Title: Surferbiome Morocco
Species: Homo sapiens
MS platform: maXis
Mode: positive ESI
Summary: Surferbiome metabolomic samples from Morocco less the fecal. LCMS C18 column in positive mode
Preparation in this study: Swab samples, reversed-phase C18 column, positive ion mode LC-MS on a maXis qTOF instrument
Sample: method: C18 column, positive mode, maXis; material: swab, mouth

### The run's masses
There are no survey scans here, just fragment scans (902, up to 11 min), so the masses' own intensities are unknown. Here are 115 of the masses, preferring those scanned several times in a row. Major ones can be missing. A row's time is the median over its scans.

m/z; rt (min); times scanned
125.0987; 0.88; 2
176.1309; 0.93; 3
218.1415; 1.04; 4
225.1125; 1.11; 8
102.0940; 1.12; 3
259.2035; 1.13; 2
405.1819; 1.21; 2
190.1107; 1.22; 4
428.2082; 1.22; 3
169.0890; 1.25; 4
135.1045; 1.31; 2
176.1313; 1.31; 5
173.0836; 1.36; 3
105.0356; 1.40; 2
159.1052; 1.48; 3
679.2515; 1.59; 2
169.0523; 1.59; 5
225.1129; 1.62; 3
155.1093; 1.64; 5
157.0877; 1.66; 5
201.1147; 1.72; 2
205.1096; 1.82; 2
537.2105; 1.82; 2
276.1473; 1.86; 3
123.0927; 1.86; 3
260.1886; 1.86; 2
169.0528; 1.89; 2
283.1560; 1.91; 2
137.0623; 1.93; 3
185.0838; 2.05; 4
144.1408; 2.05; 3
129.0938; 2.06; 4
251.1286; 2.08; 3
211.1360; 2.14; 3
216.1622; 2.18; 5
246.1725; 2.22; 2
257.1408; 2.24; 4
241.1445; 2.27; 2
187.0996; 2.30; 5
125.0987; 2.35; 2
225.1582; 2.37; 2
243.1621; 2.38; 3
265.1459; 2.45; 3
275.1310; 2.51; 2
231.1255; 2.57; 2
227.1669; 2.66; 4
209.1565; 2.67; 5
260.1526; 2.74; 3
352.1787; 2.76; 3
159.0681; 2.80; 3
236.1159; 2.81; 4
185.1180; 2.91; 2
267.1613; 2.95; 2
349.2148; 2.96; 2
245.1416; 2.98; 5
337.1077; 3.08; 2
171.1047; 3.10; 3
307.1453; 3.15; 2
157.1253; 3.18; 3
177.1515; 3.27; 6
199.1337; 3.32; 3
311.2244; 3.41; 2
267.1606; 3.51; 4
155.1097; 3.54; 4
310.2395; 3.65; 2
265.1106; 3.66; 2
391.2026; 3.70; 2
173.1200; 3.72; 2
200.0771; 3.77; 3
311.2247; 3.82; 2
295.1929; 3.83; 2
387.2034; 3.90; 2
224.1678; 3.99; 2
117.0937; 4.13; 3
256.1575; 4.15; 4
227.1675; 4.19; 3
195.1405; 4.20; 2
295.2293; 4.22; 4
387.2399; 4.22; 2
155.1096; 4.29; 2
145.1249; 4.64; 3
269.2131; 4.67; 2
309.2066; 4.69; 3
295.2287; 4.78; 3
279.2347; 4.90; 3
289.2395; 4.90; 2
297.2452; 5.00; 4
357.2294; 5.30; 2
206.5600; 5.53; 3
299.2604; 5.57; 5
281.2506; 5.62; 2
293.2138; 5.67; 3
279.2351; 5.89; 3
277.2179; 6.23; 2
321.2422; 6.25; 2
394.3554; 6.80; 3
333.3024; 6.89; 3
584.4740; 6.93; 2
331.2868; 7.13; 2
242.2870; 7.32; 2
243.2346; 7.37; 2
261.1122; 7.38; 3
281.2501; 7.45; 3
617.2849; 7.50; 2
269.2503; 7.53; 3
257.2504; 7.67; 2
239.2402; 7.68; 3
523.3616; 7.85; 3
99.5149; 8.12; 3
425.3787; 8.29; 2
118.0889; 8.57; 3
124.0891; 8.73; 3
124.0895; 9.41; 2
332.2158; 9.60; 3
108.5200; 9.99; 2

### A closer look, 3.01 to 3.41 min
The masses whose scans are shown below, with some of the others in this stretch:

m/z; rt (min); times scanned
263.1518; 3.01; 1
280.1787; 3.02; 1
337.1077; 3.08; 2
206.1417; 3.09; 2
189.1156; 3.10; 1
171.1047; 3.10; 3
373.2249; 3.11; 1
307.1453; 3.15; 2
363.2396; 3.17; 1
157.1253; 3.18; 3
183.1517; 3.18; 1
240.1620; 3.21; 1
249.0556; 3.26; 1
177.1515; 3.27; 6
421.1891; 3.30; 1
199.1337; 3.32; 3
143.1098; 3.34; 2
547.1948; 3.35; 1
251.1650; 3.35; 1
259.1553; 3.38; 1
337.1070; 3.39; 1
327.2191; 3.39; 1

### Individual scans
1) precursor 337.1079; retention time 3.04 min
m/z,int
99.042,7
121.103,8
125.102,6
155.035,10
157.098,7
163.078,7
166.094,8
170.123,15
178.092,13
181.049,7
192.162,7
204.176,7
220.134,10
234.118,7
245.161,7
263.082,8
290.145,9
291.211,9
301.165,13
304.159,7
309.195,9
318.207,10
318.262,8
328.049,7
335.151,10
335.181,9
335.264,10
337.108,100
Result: Composition C18H18NaO5+; not identified further. Another ion of the same compound would help confirm this.

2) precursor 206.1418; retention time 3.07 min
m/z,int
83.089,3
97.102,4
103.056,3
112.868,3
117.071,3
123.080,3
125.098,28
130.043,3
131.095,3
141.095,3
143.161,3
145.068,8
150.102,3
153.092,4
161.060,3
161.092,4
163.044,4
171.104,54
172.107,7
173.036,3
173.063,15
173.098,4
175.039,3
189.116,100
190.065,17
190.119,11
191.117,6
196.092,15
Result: [M+NH4]+ of C9H16O4, probably Azelaic acid, O=C(O)CCCCCCCC(=O)O. Class: Fatty Acyls. This scan alone may not settle the call.
Possible structures for C9H16O4 [M+NH4]+ (probability): Azelaic acid, O=C(O)CCCCCCCC(=O)O: 0.79 | none of these: 0.21
Peak assignments: 189.116 C9H17O4+ (NH3 lost) | 171.104 C9H15O3+ (H2O + NH3 lost) | 125.098 C8H13O+ | 97.102 C7H13+ (C2H7NO4 lost)

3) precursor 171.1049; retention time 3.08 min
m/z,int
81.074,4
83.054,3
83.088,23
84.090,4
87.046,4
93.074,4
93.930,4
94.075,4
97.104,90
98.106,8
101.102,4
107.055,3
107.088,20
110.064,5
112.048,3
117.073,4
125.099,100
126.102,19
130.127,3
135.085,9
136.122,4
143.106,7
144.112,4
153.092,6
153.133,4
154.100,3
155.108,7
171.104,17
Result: Elutes with scan 2, and together they fit one molecule, C9H16O4, as [M+NH4]+ there and [M+H-H2O]+ here. Going by this scan only: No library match. Formula: undetermined. Neutral losses: CH2O2 to 125.099, CH2O2 + H2O to 107.088, C2H2O3 to 97.104. By mass alone: 107.088 C8H11+.

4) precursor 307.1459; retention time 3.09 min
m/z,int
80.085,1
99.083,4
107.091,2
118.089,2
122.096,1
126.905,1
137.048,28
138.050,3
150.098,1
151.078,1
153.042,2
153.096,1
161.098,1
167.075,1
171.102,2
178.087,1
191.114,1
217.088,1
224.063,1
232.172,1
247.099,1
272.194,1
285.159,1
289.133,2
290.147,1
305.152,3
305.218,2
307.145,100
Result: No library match. Formula: undetermined. By mass alone: 118.089 C5H12NO2+, 99.083 C6H11O+.

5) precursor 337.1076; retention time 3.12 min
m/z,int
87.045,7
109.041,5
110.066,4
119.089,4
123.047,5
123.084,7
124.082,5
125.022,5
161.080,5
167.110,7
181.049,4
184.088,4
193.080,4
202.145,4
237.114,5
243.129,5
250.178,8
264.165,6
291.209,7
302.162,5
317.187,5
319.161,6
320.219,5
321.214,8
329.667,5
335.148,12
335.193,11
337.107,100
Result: Tentative composition C18H18NaO5+. This scan alone may not settle the call.

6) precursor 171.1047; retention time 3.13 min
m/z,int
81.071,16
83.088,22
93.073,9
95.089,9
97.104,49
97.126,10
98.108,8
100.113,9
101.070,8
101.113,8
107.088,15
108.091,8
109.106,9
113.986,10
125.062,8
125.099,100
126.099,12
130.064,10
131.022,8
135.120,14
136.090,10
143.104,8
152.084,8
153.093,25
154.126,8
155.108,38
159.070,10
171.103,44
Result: Appears at about the same time as scan 2, and the two masses fit one molecule, C9H16O4, as [M+NH4]+ there and [M+H-H2O]+ here. The ion is then C9H15O3+.

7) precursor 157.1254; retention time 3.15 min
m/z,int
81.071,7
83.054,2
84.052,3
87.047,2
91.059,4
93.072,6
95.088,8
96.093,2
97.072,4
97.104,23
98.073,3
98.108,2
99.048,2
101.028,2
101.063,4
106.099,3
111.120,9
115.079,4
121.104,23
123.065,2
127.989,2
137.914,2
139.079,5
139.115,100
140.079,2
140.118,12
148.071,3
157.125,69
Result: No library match. Formula: undetermined. Neutral losses: H2O to 139.115, 2 H2O to 121.104, C2H4O2 to 97.104. By mass alone: 139.115 C9H15O+, 81.071 C6H9+.

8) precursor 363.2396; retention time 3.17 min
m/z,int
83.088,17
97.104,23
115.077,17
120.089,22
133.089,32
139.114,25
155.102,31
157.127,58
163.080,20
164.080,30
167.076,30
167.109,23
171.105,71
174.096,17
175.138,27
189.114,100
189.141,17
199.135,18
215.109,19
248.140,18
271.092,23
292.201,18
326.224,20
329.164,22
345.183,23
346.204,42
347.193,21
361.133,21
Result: Tentative composition C18H35O7+. This spectrum alone may not be enough to confirm it. Much of the strong signal is not assigned to this ion.

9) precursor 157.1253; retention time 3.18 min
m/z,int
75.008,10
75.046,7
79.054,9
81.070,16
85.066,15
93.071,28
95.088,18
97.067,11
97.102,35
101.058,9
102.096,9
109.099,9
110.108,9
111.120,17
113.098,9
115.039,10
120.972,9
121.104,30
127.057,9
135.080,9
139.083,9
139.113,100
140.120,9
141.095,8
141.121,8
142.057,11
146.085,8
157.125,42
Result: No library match. Formula: undetermined. Neutral losses: 2 H2O to 121.104, CH2O2 to 111.120. By mass alone: 113.098 C7H13O+, 97.102 C7H13+, 95.088 C7H11+, 75.046 C3H7O2+.

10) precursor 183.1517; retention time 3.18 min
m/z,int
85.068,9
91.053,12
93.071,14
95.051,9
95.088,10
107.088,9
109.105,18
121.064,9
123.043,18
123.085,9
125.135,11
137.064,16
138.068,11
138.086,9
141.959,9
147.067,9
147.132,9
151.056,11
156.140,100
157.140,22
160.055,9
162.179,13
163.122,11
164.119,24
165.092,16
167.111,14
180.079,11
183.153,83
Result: Composition C10H19N2O+; not identified further. This scan alone may not settle the call.

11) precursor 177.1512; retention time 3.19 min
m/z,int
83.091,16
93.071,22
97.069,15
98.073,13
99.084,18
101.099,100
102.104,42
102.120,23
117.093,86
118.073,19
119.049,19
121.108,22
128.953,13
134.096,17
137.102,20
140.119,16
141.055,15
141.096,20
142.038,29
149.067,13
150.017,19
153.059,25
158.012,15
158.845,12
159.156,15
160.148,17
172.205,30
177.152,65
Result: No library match. Formula: undetermined. Neutral losses: C2H5NO2 to 102.120.

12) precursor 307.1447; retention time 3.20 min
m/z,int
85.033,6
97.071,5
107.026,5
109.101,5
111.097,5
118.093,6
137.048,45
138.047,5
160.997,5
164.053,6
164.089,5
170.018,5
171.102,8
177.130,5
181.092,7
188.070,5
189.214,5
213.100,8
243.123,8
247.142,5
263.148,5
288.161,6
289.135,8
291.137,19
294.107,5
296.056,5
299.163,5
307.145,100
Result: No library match. Formula: undetermined. Neutral losses: H2O to 289.135.

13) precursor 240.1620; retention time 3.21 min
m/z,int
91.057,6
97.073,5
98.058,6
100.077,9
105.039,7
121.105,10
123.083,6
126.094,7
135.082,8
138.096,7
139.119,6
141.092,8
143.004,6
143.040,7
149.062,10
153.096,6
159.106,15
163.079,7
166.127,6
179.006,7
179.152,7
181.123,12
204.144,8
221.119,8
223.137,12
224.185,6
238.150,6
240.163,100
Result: Tentative composition C13H22NO3+.

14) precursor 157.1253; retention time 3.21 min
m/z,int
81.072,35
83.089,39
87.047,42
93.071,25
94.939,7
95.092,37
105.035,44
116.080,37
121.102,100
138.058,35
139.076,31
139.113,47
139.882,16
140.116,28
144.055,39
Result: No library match. Formula: undetermined. By mass alone: 81.072 C6H9+.

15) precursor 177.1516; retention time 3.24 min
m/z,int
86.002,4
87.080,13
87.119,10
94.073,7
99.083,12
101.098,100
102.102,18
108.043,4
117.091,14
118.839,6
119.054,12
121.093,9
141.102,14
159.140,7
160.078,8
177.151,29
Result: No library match. Formula: undetermined. By mass alone: 87.119 C6H15+.

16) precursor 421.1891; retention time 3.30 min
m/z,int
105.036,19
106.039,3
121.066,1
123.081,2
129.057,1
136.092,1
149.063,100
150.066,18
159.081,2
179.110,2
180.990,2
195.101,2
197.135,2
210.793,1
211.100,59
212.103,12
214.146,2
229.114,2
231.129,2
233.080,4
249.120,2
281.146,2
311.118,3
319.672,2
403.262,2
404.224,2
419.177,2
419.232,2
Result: Composition C22H29O8+; not identified further. Another ion of the same compound would help confirm this. Much of the strong signal is not assigned to this ion.

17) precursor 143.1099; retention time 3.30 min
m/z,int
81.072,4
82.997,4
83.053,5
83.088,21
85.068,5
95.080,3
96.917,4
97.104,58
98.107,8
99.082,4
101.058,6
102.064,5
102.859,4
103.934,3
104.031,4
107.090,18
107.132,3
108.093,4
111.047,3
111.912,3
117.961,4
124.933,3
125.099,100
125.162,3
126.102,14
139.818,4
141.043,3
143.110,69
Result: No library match. Formula: undetermined. Neutral losses: H2O to 125.099, CH2O2 to 97.104, C2H4O2 to 83.088.

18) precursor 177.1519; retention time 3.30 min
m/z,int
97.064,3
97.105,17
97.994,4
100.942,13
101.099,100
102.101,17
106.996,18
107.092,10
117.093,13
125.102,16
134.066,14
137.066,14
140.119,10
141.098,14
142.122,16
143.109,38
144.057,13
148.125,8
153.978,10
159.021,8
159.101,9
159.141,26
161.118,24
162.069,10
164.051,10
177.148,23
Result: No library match. Formula: undetermined. Neutral losses: H2O to 159.141. By mass alone: 101.099 C6H13O+.

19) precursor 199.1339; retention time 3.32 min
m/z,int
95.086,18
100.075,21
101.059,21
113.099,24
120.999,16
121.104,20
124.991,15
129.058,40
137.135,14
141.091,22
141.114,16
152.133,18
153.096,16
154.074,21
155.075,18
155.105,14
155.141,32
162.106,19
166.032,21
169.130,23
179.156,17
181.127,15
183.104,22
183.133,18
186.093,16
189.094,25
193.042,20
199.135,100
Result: Tentative composition C11H19O3+.

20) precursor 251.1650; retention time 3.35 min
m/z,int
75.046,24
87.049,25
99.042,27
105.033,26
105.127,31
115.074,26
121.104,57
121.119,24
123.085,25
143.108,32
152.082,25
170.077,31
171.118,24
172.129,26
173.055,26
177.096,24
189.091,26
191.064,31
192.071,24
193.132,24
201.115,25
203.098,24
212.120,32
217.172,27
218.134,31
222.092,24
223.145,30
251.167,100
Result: Tentative composition C15H23O3+. This scan alone may not settle the call. Much of the strong signal is not assigned to this ion.

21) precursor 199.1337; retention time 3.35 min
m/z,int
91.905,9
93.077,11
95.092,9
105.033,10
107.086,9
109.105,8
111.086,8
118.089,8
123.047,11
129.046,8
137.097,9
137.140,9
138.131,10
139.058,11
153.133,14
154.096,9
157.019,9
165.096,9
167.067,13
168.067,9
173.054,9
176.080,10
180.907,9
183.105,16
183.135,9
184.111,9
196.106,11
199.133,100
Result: Tentative composition C11H19O3+.

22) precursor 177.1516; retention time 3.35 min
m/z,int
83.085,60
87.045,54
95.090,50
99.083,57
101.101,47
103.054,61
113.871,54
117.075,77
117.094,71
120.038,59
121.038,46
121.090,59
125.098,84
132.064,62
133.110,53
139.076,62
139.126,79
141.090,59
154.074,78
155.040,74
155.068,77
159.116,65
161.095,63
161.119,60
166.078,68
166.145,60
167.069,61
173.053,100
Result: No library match. Formula: undetermined. By mass alone: 117.094 C6H13O2+.

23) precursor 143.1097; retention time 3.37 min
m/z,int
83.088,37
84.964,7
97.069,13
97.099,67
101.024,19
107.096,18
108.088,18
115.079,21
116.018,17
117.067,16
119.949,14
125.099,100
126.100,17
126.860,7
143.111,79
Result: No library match. Formula: undetermined. Neutral losses: H2O to 125.099, C2H4 to 115.079, C2H4O2 to 83.088. By mass alone: 125.099 C8H13O+.

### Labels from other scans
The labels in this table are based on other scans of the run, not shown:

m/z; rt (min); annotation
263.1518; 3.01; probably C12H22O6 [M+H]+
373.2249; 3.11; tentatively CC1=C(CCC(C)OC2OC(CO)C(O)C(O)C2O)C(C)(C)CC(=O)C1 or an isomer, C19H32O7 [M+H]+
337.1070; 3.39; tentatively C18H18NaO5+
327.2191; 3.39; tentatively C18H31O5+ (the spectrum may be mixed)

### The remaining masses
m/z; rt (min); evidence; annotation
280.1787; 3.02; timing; probably [M+NH4]+ of the molecule that gives 263.1518 (C12H22O6)
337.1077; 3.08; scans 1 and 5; probably C18H18NaO5+
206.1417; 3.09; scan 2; likely Azelaic acid, C9H16O4 [M+NH4]+
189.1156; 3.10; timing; probably [M+H]+ of the molecule that gives 206.1417 (likely Azelaic acid)
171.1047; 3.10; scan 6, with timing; probably [M+H-H2O]+ of the molecule that gives 206.1417 (likely Azelaic acid)
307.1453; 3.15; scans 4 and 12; unknown
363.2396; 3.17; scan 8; tentatively C18H35O7+ (the spectrum may be mixed)
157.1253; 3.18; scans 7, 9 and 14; unknown
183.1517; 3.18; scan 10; probably C10H19N2O+
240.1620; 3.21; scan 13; tentatively C13H22NO3+
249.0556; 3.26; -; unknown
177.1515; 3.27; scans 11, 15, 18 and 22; unknown
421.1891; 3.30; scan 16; probably C22H29O8+ (the spectrum may be mixed)
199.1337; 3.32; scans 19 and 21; tentatively C11H19O3+
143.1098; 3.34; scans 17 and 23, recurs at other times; unknown (perhaps background, or a peak's tail)
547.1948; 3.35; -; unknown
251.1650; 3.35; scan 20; tentatively C15H23O3+ (the spectrum may be mixed)
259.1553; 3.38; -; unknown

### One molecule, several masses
- At 3.01 min, 2 masses probably come from one molecule, C12H22O6: 263.1518 [M+H]+ and 280.1787 [M+NH4]+.
- At 3.09 min, 3 masses probably come from one molecule, likely Azelaic acid (C9H16O4): 206.1417 [M+NH4]+, 189.1156 [M+H]+ and 171.1047 [M+H-H2O]+.